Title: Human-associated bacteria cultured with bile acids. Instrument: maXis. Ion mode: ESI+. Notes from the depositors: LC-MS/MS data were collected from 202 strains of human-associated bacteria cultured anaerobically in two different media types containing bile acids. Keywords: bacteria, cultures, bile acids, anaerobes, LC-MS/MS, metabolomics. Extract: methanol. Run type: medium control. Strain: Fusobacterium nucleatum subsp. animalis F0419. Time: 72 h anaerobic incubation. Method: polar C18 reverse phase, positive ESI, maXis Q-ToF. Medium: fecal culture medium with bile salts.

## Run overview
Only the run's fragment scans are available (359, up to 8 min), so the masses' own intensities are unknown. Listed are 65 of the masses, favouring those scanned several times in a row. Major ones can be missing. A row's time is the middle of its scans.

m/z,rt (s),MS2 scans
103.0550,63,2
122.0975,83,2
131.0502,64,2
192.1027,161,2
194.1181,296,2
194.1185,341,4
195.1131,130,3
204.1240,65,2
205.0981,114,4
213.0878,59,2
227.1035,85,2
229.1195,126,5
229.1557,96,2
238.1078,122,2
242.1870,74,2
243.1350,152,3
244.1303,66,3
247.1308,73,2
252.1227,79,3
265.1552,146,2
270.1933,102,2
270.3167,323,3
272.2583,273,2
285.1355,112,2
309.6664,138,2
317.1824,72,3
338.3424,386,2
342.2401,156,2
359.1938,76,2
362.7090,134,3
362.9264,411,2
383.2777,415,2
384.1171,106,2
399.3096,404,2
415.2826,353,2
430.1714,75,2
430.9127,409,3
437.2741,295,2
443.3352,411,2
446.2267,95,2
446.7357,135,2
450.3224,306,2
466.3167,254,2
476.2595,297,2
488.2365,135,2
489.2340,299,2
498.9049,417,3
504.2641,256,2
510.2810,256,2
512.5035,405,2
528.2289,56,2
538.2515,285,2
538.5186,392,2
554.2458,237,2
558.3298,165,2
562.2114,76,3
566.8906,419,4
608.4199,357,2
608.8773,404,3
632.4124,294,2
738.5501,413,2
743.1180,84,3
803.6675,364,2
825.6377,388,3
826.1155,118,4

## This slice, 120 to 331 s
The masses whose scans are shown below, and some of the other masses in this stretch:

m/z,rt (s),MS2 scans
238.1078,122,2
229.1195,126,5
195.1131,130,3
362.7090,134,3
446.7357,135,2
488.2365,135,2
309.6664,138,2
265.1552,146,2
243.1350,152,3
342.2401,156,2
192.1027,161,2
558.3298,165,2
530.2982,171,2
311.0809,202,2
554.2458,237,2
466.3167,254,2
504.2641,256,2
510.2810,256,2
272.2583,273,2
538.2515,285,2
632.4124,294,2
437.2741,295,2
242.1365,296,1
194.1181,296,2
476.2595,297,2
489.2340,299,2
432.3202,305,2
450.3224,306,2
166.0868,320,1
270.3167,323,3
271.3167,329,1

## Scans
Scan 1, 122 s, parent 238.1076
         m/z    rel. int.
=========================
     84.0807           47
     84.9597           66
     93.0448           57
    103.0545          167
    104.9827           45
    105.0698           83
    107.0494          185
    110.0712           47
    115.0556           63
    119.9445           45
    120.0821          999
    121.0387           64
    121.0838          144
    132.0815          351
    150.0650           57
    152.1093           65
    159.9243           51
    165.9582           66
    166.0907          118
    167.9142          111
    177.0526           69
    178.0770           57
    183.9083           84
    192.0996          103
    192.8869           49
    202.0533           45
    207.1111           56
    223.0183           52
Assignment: Fragments: 132.0815 C9H10N+, 120.0821 C8H10N+, 107.0494 C7H7O+. Ion C12H16NO4+, likely [M+H]+ of C12H15NO4; structure open. (p = 0.98). Class: Carboxylic acids and derivatives.
Candidates for C12H15NO4 [M+H]+, with the chance of each: 2-[(2-methoxyacetyl)amino]-3-phenylpropanoic acid, COCC(=O)NC(Cc1ccccc1)C(=O)O, p=0.39; 3-hydroxypropionyl phenylalanine, O=C(CCO)NC(Cc1ccccc1)C(=O)O, p=0.15; 2-(ethoxycarbonylamino)-3-phenylpropanoic acid, CCOC(=O)NC(Cc1ccccc1)C(=O)O, p=0.09; N-lactoyl-phenylalanine, CC(O)C(=O)NC(Cc1ccccc1)C(=O)O, p=0.07; methyl (2S)-2-[(2-hydroxyacetyl)amino]-3-phenylpropanoate, COC(=O)C(Cc1ccccc1)NC(=O)CO, p=0.04; not listed, p=0.26

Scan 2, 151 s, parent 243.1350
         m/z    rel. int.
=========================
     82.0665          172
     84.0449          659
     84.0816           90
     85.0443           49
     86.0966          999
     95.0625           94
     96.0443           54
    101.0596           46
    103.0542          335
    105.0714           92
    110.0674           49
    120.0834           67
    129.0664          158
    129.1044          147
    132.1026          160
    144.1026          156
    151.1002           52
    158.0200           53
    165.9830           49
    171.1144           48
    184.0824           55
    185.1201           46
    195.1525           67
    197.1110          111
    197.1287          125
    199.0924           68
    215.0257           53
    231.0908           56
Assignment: Assigned product ions: 86.0966 C5H12N+, 84.0449 C4H6NO+. Composition C11H19N2O4+; not identified further. (p = 1.00) Class: Carboxylic acids and derivatives.

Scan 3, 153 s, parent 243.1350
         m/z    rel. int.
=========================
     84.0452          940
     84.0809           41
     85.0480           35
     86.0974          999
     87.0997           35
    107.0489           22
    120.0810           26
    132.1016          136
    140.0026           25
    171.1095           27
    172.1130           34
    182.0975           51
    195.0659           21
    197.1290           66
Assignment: Fragment formulas: 86.0974 C5H12N+, 84.0452 C4H6NO+. Composition C11H19N2O4+; not identified further. (p = 1.00)

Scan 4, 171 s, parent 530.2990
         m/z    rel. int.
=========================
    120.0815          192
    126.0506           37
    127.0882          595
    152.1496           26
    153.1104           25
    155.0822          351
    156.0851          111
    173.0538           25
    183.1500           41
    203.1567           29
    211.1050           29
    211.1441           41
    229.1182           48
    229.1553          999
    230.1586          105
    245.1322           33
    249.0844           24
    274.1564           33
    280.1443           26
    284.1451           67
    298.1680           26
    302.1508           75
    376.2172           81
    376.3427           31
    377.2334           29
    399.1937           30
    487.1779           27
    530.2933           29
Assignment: Assigned product ions: 302.1508 C16H20N3O3+, 284.1451 C21H18N+, 229.1553 C11H21N2O3+, 155.0822 C7H11N2O2+, 127.0882 C6H11N2O+, 120.0815 C8H10N+. Ion C27H40N5O6+, likely [M+H]+ of C27H39N5O6; structure open. (p = 0.94). Class: Polypeptides.
Candidates for C27H39N5O6 [M+H]+, with the chance of each: CCC(C)C(NC(=O)C1CCCN1C(=O)C(Cc1ccccc1)NC(=O)C1CCCN1C(=O)CN)C(=O)O, p=0.49; CC(C)CC(NC(=O)C1CCCN1C(=O)C(Cc1ccccc1)NC(=O)C1CCCN1C(=O)CN)C(=O)O, p=0.21; not listed, p=0.30

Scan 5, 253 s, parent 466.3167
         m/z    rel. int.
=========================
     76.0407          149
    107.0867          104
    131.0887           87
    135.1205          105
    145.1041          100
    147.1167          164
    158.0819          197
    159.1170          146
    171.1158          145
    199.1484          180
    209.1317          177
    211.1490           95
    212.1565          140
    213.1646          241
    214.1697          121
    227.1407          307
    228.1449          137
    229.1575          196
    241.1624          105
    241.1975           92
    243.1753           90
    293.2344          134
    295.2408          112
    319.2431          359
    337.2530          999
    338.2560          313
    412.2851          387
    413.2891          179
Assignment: Assigned ions: 337.2530 C24H33O+, 319.2431 C24H31+. C26H43NO6, [M+H]+: glycocholic acid or an isomer (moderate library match). C1C(O)CCC2(C)C1CC(O)C1C2CC(O)C2(C)C(C(C)CCC(O)=NCC(=O)O)CCC12

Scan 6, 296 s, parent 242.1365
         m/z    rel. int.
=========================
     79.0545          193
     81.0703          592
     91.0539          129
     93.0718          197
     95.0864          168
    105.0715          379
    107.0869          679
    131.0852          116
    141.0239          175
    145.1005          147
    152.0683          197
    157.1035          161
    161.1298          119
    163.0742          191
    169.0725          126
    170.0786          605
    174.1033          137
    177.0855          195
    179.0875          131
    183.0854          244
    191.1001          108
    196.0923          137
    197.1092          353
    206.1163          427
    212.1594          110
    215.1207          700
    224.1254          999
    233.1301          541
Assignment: Losses from the precursor: 2 H2O to 206.1163. Fragments with one fitting formula: 174.1033 C10H12N3+, 91.0539 C7H7+.

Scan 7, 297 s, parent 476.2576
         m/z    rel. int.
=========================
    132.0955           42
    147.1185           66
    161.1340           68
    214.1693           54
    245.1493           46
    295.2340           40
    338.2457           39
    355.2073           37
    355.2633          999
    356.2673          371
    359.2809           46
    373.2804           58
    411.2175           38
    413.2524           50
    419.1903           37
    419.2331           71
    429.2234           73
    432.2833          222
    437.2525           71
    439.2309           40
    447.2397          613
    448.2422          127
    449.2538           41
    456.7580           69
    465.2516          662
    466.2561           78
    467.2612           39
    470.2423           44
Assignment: Fragments with one fitting formula: 161.1340 C12H17+, 147.1185 C11H15+.

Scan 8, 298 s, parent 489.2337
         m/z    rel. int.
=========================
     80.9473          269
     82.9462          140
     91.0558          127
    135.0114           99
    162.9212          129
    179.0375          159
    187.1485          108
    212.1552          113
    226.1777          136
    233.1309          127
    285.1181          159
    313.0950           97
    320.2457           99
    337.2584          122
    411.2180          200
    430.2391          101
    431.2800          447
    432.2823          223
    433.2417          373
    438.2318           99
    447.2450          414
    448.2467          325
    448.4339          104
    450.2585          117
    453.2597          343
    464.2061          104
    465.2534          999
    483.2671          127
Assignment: Losses from the precursor: HCl to 453.2597.

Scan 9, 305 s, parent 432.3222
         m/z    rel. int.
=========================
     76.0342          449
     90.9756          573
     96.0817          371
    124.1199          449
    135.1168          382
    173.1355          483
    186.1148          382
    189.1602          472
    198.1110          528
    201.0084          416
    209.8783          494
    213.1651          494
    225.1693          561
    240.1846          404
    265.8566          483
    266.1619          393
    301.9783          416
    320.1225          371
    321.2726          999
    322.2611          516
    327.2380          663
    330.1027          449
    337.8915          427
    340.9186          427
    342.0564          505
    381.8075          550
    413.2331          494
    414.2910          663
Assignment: Fragments with one fitting formula: 135.1168 C10H15+, 96.0817 C6H10N+.

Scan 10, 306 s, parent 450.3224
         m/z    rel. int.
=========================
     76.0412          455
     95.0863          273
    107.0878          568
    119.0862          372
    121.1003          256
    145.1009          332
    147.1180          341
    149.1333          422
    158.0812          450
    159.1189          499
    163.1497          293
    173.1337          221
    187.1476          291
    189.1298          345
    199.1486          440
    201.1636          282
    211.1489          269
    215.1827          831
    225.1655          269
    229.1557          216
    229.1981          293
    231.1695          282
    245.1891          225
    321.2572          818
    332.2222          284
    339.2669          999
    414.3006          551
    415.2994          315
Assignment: Composition C26H44NO5+; not identified further. This scan alone may not settle the call.

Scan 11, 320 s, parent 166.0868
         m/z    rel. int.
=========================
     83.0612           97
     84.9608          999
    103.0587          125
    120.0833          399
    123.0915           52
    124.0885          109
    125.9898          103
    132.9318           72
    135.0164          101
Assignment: Composition C9H12NO2+; not identified further. This scan alone may not settle the call. Much of the strong signal is not assigned to this ion.

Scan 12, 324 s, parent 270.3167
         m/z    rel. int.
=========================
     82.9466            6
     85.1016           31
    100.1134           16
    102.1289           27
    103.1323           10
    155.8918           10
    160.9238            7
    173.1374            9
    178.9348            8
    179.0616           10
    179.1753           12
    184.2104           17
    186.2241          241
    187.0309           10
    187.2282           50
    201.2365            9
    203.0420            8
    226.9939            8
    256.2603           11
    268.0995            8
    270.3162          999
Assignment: Composition C18H40N+; not identified further. This scan alone may not settle the call.

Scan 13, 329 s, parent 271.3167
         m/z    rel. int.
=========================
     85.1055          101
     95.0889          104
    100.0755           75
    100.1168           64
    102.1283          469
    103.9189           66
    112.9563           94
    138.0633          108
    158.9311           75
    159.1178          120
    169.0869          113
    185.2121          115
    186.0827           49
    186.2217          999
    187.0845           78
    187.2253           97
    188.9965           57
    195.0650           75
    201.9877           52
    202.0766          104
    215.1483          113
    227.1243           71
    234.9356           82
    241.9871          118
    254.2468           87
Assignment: No annotation.

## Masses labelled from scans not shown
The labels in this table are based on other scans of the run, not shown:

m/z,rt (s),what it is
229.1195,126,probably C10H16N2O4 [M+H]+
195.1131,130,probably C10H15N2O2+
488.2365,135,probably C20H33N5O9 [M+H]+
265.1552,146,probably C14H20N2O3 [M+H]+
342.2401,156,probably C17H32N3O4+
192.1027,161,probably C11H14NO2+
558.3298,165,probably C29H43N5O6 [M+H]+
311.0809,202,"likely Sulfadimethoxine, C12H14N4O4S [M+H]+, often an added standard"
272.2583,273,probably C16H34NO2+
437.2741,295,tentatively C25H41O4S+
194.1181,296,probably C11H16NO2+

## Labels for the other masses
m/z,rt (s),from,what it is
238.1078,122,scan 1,probably C12H15NO4 [M+H]+
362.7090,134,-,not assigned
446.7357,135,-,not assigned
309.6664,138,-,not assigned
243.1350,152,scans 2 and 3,C11H19N2O4+
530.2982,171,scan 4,probably C27H39N5O6 [M+H]+
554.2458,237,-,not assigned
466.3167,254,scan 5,"tentatively glycocholic acid or an isomer, C26H43NO6 [M+H]+"
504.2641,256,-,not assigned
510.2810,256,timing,probably [M+2Na-H]+ of the molecule that gives 466.3167 (tentatively glycocholic acid or an isomer)
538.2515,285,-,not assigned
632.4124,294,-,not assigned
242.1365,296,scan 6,not assigned
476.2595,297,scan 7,not assigned
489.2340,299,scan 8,not assigned
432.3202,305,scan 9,not assigned
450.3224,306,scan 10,probably C26H44NO5+
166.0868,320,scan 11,probably C9H12NO2+ (the spectrum may be mixed)
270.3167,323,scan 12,probably C18H40N+
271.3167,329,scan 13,not assigned

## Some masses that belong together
- At 254 s, 2 masses probably come from one molecule, tentatively glycocholic acid or an isomer (C26H43NO6): 466.3167 [M+H]+ and 510.2810 [M+2Na-H]+.